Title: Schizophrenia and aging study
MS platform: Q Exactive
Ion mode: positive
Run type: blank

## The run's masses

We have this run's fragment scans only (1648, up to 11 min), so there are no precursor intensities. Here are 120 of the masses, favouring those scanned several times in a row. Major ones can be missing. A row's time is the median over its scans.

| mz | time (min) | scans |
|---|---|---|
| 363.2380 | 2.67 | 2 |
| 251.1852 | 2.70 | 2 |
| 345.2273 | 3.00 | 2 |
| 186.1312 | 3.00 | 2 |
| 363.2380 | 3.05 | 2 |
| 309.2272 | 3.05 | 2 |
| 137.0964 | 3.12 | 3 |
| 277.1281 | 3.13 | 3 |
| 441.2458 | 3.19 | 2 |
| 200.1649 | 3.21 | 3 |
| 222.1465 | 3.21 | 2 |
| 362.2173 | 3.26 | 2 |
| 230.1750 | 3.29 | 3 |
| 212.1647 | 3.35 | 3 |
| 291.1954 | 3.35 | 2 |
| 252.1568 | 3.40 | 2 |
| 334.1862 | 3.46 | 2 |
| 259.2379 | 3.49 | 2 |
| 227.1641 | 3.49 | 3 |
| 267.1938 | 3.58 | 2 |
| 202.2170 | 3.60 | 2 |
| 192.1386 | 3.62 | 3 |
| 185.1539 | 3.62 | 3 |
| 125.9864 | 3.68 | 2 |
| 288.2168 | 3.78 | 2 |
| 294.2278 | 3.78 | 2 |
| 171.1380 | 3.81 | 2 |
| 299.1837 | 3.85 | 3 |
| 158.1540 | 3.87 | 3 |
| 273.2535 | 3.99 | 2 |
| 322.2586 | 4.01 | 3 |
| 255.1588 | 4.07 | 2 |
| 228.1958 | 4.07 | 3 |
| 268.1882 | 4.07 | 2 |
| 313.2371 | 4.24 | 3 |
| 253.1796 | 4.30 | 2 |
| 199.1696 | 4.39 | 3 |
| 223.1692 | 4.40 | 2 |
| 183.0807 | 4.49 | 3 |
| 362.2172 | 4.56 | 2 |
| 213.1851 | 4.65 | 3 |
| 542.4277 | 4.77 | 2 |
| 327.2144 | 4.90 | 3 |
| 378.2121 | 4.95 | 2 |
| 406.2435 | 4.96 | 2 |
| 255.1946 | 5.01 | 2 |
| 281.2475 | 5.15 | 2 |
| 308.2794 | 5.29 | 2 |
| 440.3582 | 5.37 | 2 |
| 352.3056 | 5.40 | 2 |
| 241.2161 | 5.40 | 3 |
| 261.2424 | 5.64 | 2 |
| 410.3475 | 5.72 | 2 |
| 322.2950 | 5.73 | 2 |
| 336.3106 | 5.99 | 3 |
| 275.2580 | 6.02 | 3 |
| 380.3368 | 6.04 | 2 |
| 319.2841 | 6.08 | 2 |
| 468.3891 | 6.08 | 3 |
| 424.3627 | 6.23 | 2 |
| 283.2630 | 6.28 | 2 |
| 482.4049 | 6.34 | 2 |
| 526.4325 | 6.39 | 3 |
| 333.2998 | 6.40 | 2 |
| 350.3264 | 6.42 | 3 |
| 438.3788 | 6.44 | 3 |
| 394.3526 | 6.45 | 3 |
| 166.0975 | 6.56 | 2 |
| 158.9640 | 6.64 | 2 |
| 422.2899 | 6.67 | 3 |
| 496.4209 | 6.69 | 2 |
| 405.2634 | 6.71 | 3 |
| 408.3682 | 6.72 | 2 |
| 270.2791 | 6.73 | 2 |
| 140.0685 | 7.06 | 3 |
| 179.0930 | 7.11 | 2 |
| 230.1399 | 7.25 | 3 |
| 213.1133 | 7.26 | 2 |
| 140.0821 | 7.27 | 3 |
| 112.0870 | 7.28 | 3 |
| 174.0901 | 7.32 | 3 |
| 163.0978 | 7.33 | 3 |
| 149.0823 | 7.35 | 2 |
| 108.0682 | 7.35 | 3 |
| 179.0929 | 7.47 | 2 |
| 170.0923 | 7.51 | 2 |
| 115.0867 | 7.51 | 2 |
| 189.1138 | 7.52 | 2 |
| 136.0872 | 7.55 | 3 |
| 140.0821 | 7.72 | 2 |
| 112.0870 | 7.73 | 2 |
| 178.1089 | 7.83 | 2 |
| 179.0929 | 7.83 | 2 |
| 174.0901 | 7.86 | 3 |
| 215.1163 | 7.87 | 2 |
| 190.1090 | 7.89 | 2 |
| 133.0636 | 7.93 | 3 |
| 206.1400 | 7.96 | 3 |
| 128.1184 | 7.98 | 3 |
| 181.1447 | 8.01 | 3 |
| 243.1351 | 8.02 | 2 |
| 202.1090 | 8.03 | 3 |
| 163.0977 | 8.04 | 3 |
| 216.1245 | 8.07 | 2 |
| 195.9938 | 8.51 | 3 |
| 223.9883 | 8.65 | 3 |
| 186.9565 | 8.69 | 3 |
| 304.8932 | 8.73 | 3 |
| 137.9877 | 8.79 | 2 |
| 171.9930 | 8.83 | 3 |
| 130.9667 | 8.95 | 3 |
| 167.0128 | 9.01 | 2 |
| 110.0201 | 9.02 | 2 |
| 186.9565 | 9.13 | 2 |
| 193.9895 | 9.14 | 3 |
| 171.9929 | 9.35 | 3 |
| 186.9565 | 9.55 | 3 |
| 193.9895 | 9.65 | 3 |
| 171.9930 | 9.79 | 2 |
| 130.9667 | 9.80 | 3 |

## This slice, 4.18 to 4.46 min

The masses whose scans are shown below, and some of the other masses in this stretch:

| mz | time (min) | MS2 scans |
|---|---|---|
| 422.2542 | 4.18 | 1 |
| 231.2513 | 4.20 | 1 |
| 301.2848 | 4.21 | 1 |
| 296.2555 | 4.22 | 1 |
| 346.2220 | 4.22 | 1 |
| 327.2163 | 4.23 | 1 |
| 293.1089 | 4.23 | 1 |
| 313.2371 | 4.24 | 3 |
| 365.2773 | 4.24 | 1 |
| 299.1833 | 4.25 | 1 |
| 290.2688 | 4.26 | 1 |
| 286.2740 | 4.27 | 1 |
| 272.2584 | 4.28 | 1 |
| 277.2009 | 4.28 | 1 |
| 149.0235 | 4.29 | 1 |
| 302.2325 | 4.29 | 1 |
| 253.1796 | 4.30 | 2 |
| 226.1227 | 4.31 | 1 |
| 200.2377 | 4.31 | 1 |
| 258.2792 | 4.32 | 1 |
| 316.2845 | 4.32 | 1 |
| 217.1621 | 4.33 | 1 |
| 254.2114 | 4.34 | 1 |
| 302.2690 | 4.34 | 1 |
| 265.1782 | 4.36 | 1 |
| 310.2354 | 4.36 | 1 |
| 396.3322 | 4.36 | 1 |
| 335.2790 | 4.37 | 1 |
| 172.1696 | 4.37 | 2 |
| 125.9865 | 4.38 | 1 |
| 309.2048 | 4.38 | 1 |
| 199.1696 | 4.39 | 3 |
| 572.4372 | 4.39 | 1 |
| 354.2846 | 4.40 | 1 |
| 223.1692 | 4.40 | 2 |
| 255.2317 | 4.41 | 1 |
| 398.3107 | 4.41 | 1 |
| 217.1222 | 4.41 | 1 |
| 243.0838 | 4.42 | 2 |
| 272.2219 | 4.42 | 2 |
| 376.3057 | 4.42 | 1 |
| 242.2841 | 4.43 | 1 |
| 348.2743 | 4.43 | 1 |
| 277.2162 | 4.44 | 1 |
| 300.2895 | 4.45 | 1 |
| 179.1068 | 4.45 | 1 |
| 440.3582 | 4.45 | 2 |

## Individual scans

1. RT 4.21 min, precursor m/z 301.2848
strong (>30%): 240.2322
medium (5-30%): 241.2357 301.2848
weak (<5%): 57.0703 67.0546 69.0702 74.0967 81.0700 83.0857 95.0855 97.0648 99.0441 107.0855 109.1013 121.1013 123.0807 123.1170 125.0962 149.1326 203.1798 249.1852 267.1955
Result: [M+H]+ of C17H36N2O2; probably lauramidopropyl dimethylamine oxide, CCCCCCCCCCCC(=O)NCCC[N+](C)(C)[O-] or a near isomer. Likely class: Fatty Acyls.
Assigned peaks:
  301.2848 C17H37N2O2+ (precursor)
  240.2322 C15H30NO+ loss of C2H7NO

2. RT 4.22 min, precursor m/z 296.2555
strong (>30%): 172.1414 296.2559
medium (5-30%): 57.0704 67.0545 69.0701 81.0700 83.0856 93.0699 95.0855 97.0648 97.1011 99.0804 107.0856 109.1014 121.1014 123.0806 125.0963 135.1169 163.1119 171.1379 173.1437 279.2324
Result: Low-mass fragments fit 95.0855 C7H11+, 93.0699 C7H9+, 83.0856 C6H11+, 81.0700 C6H9+, 69.0701 C5H9+, 67.0545 C5H7+, 57.0704 C4H9+. No formula scored well. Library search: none.

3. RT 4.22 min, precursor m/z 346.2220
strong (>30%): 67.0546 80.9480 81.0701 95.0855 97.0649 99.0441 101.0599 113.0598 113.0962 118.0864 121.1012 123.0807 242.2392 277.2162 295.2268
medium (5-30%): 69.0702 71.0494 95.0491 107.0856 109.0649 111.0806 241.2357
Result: Low-mass fragments fit 123.0807 C8H11O+, 121.1012 C9H13+, 118.0864 C5H12NO2+, 113.0962 C7H13O+, 113.0598 C6H9O2+, 111.0806 C7H11O+, 109.0649 C7H9O+, 107.0856 C8H11+, 101.0599 C5H9O2+, 99.0441 C5H7O2+, 97.0649 C6H9O+, 95.0855 C7H11+, 95.0491 C6H7O+, 81.0701 C6H9+, 71.0494 C4H7O+, 69.0702 C5H9+, 67.0546 C5H7+. No formula scored well. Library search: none.

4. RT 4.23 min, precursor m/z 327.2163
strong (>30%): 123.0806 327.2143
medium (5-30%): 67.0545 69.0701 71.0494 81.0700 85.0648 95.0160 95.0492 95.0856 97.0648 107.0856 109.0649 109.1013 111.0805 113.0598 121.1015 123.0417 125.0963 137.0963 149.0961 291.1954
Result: Neutral losses: 2 H2O to 291.1954. Candidate ion formulas, none certain: C18H31O5+ 0.80. If C18H31O5+: assigned product ions: 291.1954 C18H27O3+, 149.0961 C10H13O+, 137.0963 C9H13O+, 125.0963 C8H13O+, 123.0806 C8H11O+, 121.1015 C9H13+, 113.0598 C6H9O2+, 111.0805 C7H11O+, 109.1013 C8H13+, 109.0649 C7H9O+, 107.0856 C8H11+, 97.0648 C6H9O+, 95.0856 C7H11+, 95.0492 C6H7O+, 85.0648 C5H9O+, 81.0700 C6H9+, 71.0494 C4H7O+, 69.0701 C5H9+, 67.0545 C5H7+. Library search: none.

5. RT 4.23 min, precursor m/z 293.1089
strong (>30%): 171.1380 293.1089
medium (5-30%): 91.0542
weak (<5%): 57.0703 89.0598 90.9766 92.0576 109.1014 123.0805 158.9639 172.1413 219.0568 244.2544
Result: Low-mass fragments fit 91.0542 C7H7+. No formula scored well. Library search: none.

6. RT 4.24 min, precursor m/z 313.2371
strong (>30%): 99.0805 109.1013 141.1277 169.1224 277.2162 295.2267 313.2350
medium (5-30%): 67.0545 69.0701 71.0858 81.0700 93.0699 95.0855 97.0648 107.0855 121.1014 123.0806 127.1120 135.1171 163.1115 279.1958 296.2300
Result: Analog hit: 8-hydroxy-8-(3-octyloxiran-2-yl)octanoic acid | CCCCCCCCC1OC1C(O)CCCCCCC(=O)O | [M+H-H2O]+ | delta +15.9949 | +O. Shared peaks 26, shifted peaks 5. Ion formula C18H33O4+. The formula is firmer than the structure.
Assigned peaks:
  313.2350 C18H33O4+ (precursor)
  295.2267 C18H31O3+ loss of H2O
  277.2162 C18H29O2+ loss of 2 H2O
  163.1115 C11H15O+
  141.1277 C9H17O+ loss of C9H16O3
  135.1171 C10H15+ loss of C8H18O4
  123.0806 C8H11O+ loss of C10H22O3
  121.1014 C9H13+ loss of C9H20O4
  109.1013 C8H13+
  107.0855 C8H11+
  99.0805 C6H11O+
  97.0648 C6H9O+
  95.0855 C7H11+
  93.0699 C7H9+
  81.0700 C6H9+
  71.0858 C5H11+
  69.0701 C5H9+
  67.0545 C5H7+

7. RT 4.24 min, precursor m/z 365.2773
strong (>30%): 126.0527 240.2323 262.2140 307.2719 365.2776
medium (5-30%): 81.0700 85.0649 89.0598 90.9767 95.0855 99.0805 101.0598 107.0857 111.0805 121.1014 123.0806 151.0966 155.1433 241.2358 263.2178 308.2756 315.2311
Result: [M+Na]+ of C19H38N2O3; probably Lauramidopropyl betaine, CCCCCCCCCCCC(=O)NCCC[N+](C)(C)CC(=O)[O-] or a near isomer.
Assigned peaks:
  365.2776 C19H38N2NaO3+ (precursor)
  307.2719 C17H36N2NaO+ loss of C2H2O2
  262.2140 C15H29NNaO+ loss of C4H9NO2
  240.2323 C15H30NO+ loss of C4H8NNaO2
  155.1433 C10H19O+
  126.0527 C4H9NNaO2+
  123.0806 C8H11O+
  121.1014 C9H13+
  111.0805 C7H11O+
  107.0857 C8H11+
  101.0598 C5H9O2+
  99.0805 C6H11O+
  95.0855 C7H11+
  85.0649 C5H9O+
  81.0700 C6H9+

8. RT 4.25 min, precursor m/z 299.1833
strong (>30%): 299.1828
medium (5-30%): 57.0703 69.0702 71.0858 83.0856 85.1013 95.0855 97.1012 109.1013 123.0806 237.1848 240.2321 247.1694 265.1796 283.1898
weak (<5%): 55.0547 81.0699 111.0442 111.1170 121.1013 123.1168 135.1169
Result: Low-mass fragments fit 135.1169 C10H15+, 123.1168 C9H15+, 121.1013 C9H13+, 111.1170 C8H15+, 109.1013 C8H13+, 97.1012 C7H13+, 95.0855 C7H11+, 85.1013 C6H13+, 83.0856 C6H11+, 81.0699 C6H9+, 71.0858 C5H11+, 69.0702 C5H9+, 57.0703 C4H9+, 55.0547 C4H7+. No formula scored well. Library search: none.

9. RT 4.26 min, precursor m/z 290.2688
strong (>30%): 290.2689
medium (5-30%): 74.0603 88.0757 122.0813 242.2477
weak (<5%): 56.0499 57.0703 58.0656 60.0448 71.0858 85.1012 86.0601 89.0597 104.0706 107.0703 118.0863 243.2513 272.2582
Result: The ion is C16H36NO3+. Likely class: Organonitrogen compounds.
Assigned peaks:
  290.2689 C16H36NO3+ (precursor)
  272.2582 C16H34NO2+ loss of H2O
  242.2477 C15H32NO+ loss of CH4O2
  122.0813 C4H12NO3+ loss of C12H24
  118.0863 C5H12NO2+ loss of C11H24O
  88.0757 C4H10NO+
  86.0601 C4H8NO+
  74.0603 C3H8NO+
  71.0858 C5H11+
  58.0656 C3H8N+
  57.0703 C4H9+
  56.0499 C3H6N+

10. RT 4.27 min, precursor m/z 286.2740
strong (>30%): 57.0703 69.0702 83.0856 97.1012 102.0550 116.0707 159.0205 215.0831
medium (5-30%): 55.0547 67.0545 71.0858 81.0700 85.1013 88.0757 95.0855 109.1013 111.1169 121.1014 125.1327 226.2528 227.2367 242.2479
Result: The ion is C17H36NO2+.
Assigned peaks:
  242.2479 C15H32NO+ loss of C2H4O
  227.2367 C15H31O+ loss of C2H5NO
  226.2528 C15H32N+ loss of C2H4O2
  125.1327 C9H17+ loss of C8H19NO2
  121.1014 C9H13+
  111.1169 C8H15+ loss of C9H21NO2
  109.1013 C8H13+
  97.1012 C7H13+ loss of C10H23NO2
  95.0855 C7H11+
  85.1013 C6H13+
  83.0856 C6H11+
  81.0700 C6H9+
  71.0858 C5H11+
  69.0702 C5H9+
  67.0545 C5H7+
  57.0703 C4H9+
  55.0547 C4H7+

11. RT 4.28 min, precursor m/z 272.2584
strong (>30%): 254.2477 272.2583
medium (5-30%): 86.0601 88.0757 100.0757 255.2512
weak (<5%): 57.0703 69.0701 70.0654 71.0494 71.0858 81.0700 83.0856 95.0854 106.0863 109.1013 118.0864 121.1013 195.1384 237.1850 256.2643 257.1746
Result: Likely formula C16H33NO2 ([M+H]+, ion C16H34NO2+).
Assigned peaks:
  272.2583 C16H34NO2+ (precursor)
  254.2477 C16H32NO+ loss of H2O
  100.0757 C5H10NO+ loss of C11H24O
  88.0757 C4H10NO+ loss of C12H24O
  86.0601 C4H8NO+ loss of C12H26O
  57.0703 C4H9+
Possible structures for C16H33NO2 [M+H]+ (probability):
  0.11 CCCCCCCCCCCCN1CCOC(O)C1 (in silico)
  0.89 other

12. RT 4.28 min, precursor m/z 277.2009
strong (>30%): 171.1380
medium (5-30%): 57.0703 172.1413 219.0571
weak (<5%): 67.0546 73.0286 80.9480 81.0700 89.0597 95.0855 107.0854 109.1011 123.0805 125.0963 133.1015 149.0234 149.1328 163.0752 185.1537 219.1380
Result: Tentatively 2-[2-(2-hydroxyethoxy)ethoxy]ethyl octanoate, CCCCCCCC(=O)OCCOCCOCCO (C14H28O5, [M+H]+).
Assigned peaks:
  171.1380 C10H19O2+ loss of C4H10O3
  57.0703 C4H9+
Possible structures for C14H28O5 [M+H]+ (probability):
  0.63 2-[2-(2-hydroxyethoxy)ethoxy]ethyl octanoate, CCCCCCCC(=O)OCCOCCOCCO
  0.37 other

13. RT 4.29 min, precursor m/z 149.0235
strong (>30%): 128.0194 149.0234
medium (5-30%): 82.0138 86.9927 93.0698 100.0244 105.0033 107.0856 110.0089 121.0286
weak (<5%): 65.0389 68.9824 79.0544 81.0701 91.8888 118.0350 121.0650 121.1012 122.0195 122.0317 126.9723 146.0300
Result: Tentative composition C8H5O3+. The call may need more than this one scan.

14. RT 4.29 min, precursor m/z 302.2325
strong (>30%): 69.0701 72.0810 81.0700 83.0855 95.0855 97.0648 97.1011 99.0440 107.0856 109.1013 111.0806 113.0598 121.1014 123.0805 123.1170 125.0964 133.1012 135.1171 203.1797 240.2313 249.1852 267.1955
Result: The ion is C16H32NO4+.
Assigned peaks:
  267.1955 C16H27O3+ loss of H2O + NH3
  249.1852 C16H25O2+ loss of 2 H2O + NH3
  203.1797 C15H23+
  135.1171 C10H15+
  133.1012 C10H13+
  125.0964 C8H13O+ loss of C8H19NO3
  123.1170 C9H15+ loss of C7H17NO4
  123.0805 C8H11O+
  121.1014 C9H13+
  113.0598 C6H9O2+ loss of C10H23NO2
  111.0806 C7H11O+ loss of C9H21NO3
  109.1013 C8H13+ loss of C8H19NO4
  107.0856 C8H11+
  99.0440 C5H7O2+
  97.1011 C7H13+
  97.0648 C6H9O+
  95.0855 C7H11+
  83.0855 C6H11+
  81.0700 C6H9+
  69.0701 C5H9+

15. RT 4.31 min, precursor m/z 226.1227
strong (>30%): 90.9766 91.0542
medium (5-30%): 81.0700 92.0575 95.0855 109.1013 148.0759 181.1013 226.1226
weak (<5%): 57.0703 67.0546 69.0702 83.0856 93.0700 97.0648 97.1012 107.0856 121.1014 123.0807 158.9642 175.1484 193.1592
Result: Tentative composition C15H16NO+.
Assigned peaks:
  226.1226 C15H16NO+ (precursor)
  181.1013 C14H13+ loss of CH3NO
  148.0759 C9H10NO+ loss of C6H6
  95.0855 C7H11+ loss of C8H5NO
  91.0542 C7H7+ loss of C8H9NO
  83.0856 C6H11+ loss of C9H5NO
  81.0700 C6H9+ loss of C9H7NO
  57.0703 C4H9+ loss of C11H7NO

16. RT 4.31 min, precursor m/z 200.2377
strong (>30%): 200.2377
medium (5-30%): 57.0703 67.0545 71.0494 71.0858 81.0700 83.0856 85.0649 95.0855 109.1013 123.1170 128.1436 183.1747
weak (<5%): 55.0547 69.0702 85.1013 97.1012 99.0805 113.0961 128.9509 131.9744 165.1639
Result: Tentative composition C13H30N+.

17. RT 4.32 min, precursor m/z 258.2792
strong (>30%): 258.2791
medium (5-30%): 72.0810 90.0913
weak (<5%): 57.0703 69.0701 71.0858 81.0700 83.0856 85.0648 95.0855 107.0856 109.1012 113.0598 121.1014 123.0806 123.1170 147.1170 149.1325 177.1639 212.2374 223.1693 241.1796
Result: Likely formula C16H36NO ([M]+, ion C16H36NO+). Likely class: Organonitrogen compounds.
Assigned peaks:
  258.2791 C16H36NO+ (precursor)
  212.2374 C14H30N+ loss of C2H6O
  123.1170 C9H15+
  109.1012 C8H13+
  95.0855 C7H11+
  90.0913 C4H12NO+ loss of C12H24
  85.0648 C5H9O+
  83.0856 C6H11+
  81.0700 C6H9+
  72.0810 C4H10N+ loss of C12H26O
  71.0858 C5H11+ loss of C11H25NO
  69.0701 C5H9+
  57.0703 C4H9+
Possible structures for C16H36NO [M]+ (probability):
  0.50 dodecyl-(2-hydroxyethyl)-dimethylazanium, CCCCCCCCCCCC[N+](C)(C)CCO
  0.50 other

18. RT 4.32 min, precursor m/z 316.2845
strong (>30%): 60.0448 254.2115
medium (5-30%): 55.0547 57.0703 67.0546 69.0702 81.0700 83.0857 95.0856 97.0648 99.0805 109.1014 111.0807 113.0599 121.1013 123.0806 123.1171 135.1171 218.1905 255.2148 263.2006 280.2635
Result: Likely formula C18H37NO3 ([M+H]+, ion C18H38NO3+).
Assigned peaks:
  280.2635 C18H34NO+ loss of 2 H2O
  254.2115 C15H28NO2+
  218.1905 C15H24N+
  135.1171 C10H15+
  123.1171 C9H15+
  123.0806 C8H11O+
  121.1013 C9H13+
  113.0599 C6H9O2+
  111.0807 C7H11O+
  109.1014 C8H13+
  99.0805 C6H11O+
  97.0648 C6H9O+
  95.0856 C7H11+
  83.0857 C6H11+
  81.0700 C6H9+
  69.0702 C5H9+
  67.0546 C5H7+
  60.0448 C2H6NO+
  57.0703 C4H9+
  55.0547 C4H7+

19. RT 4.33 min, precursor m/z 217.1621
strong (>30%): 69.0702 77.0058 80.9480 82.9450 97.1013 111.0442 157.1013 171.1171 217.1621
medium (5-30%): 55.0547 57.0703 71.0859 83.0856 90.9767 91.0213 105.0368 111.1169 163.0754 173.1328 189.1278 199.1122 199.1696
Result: Tentative composition C12H25OS+. The call may need more than this one scan.

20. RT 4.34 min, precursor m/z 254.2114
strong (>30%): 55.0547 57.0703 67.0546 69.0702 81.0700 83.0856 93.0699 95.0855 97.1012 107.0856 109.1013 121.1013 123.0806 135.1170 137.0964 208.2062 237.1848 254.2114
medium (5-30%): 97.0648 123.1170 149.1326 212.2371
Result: The ion is C15H28NO2+.
Assigned peaks:
  254.2114 C15H28NO2+ (precursor)
  237.1848 C15H25O2+ loss of NH3
  208.2062 C14H26N+ loss of CH2O2
  149.1326 C11H17+ loss of C4H11NO2
  137.0964 C9H13O+ loss of C6H15NO
  135.1170 C10H15+ loss of C5H13NO2
  123.1170 C9H15+ loss of C6H13NO2
  123.0806 C8H11O+ loss of C7H17NO
  121.1013 C9H13+ loss of C6H15NO2
  109.1013 C8H13+ loss of C7H15NO2
  107.0856 C8H11+ loss of C7H17NO2
  97.1012 C7H13+ loss of C8H15NO2
  97.0648 C6H9O+ loss of C9H19NO
  95.0855 C7H11+ loss of C8H17NO2
  93.0699 C7H9+ loss of C8H19NO2
  83.0856 C6H11+ loss of C9H17NO2
  81.0700 C6H9+ loss of C9H19NO2
  69.0702 C5H9+ loss of C10H19NO2
  67.0546 C5H7+ loss of C10H21NO2
  57.0703 C4H9+ loss of C11H19NO2
  55.0547 C4H7+ loss of C11H21NO2

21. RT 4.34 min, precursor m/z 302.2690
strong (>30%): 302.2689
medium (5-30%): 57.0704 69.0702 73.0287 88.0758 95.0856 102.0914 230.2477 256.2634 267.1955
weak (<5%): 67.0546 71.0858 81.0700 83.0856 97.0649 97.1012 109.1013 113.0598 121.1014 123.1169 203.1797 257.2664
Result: Tentative composition C17H36NO3+.
Assigned peaks:
  302.2689 C17H36NO3+ (precursor)
  256.2634 C16H34NO+ loss of CH2O2
  230.2477 C14H32NO+ loss of C3H4O2
  203.1797 C15H23+
  123.1169 C9H15+
  121.1014 C9H13+
  113.0598 C6H9O2+
  109.1013 C8H13+
  102.0914 C5H12NO+
  97.1012 C7H13+
  97.0649 C6H9O+
  95.0856 C7H11+
  88.0758 C4H10NO+
  83.0856 C6H11+
  81.0700 C6H9+
  73.0287 C3H5O2+
  71.0858 C5H11+
  69.0702 C5H9+
  67.0546 C5H7+
  57.0704 C4H9+

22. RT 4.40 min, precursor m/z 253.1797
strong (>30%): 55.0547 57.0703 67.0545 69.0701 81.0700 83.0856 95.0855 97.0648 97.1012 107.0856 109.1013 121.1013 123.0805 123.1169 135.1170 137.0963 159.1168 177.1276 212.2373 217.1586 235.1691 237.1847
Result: The ion is C15H25O3+.
Assigned peaks:
  235.1691 C15H23O2+ loss of H2O
  217.1586 C15H21O+ loss of 2 H2O
  177.1276 C12H17O+ loss of C3H8O2
  159.1168 C12H15+
  137.0963 C9H13O+ loss of C6H12O2
  135.1170 C10H15+ loss of C5H10O3
  123.1169 C9H15+ loss of C6H10O3
  123.0805 C8H11O+ loss of C7H14O2
  121.1013 C9H13+ loss of C6H12O3
  109.1013 C8H13+ loss of C7H12O3
  107.0856 C8H11+ loss of C7H14O3
  97.1012 C7H13+ loss of C8H12O3
  97.0648 C6H9O+ loss of C9H16O2
  95.0855 C7H11+ loss of C8H14O3
  83.0856 C6H11+ loss of C9H14O3
  81.0700 C6H9+ loss of C9H16O3
  69.0701 C5H9+ loss of C10H16O3
  67.0545 C5H7+ loss of C10H18O3
  57.0703 C4H9+ loss of C11H16O3
  55.0547 C4H7+ loss of C11H18O3

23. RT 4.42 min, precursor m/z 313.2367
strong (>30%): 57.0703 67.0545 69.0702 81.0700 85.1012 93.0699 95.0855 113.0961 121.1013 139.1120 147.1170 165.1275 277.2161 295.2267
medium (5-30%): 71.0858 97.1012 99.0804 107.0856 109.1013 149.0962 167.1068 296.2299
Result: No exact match. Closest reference: FA 18:1;O2 ([M+H-H2O]+ 297.2424), shifted by +15.9949 (+O). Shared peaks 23, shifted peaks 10. Ion formula C18H33O4+. Most simply an extra oxygen (hydroxylated or oxidized form), position undetermined. The formula is firmer than the structure.
Assigned peaks:
  295.2267 C18H31O3+ loss of H2O
  277.2161 C18H29O2+ loss of 2 H2O
  167.1068 C10H15O2+ loss of C8H18O2
  165.1275 C11H17O+ loss of C7H16O3
  149.0962 C10H13O+
  147.1170 C11H15+
  139.1120 C9H15O+ loss of C9H18O3
  121.1013 C9H13+ loss of C9H20O4
  113.0961 C7H13O+
  109.1013 C8H13+
  107.0856 C8H11+
  99.0804 C6H11O+
  97.1012 C7H13+
  95.0855 C7H11+
  93.0699 C7H9+
  85.1012 C6H13+
  81.0700 C6H9+
  71.0858 C5H11+
  69.0702 C5H9+
  67.0545 C5H7+
  57.0703 C4H9+

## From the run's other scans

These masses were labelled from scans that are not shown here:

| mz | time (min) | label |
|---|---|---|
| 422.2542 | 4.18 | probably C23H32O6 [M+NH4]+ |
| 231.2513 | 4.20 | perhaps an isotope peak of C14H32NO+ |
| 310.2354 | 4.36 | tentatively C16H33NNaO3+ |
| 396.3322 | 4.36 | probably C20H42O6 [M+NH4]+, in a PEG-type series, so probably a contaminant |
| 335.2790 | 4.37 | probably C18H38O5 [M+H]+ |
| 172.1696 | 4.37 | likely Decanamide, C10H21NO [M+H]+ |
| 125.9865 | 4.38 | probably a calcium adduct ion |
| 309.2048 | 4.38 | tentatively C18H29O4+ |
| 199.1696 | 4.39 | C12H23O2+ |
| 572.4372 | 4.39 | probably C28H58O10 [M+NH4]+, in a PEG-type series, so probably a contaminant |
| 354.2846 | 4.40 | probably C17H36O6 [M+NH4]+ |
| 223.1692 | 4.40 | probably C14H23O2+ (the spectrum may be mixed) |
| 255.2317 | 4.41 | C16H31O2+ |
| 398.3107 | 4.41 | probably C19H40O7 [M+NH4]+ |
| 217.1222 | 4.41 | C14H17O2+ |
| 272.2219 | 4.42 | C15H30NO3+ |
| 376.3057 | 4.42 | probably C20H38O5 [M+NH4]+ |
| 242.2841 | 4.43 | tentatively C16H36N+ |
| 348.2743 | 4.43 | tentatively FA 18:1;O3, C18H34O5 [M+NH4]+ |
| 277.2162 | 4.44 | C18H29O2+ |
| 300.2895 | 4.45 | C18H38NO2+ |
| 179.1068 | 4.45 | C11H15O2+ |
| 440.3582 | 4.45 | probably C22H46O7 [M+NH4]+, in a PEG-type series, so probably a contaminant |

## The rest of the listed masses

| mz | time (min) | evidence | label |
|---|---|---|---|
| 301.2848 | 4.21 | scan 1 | likely lauramidopropyl dimethylamine oxide or an isomer, C17H36N2O2 [M+H]+, usually a lab contaminant |
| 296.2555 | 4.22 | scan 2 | unassigned |
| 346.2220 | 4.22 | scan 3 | unassigned |
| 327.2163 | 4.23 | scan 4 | unassigned |
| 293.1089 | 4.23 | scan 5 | unassigned |
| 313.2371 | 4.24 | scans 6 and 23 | C18H33O4+ |
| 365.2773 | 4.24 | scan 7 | likely Lauramidopropyl betaine or an isomer, C19H38N2O3 [M+Na]+, usually a lab contaminant |
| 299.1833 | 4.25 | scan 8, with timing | probably [M+Na]+ of the molecule that gives 277.2009 (tentatively 2-[2-(2-hydroxyethoxy)ethoxy]ethyl octanoate), usually a lab contaminant |
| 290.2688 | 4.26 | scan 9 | C16H36NO3+ |
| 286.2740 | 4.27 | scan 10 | C17H36NO2+ |
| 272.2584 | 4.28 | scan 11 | probably C16H33NO2 [M+H]+ |
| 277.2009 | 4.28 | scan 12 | tentatively 2-[2-(2-hydroxyethoxy)ethoxy]ethyl octanoate, C14H28O5 [M+H]+, usually a lab contaminant |
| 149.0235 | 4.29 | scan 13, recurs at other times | tentatively C8H5O3+ (perhaps background, or a peak's tail) |
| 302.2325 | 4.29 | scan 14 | C16H32NO4+ |
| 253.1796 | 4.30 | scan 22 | C15H25O3+ |
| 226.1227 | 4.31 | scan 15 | tentatively C15H16NO+ |
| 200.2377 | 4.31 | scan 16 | tentatively C13H30N+ |
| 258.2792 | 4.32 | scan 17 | probably C16H36NO [M]+ |
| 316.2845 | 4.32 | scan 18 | probably C18H37NO3 [M+H]+ |
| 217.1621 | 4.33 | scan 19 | tentatively C12H25OS+ |
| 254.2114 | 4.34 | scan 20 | C15H28NO2+ |
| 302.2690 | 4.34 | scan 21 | tentatively C17H36NO3+ |
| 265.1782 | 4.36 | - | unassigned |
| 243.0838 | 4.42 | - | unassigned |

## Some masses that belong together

- At 4.28 min, 2 masses probably come from one molecule, tentatively 2-[2-(2-hydroxyethoxy)ethoxy]ethyl octanoate (C14H28O5), usually a lab contaminant: 277.2009 [M+H]+ and 299.1833 [M+Na]+.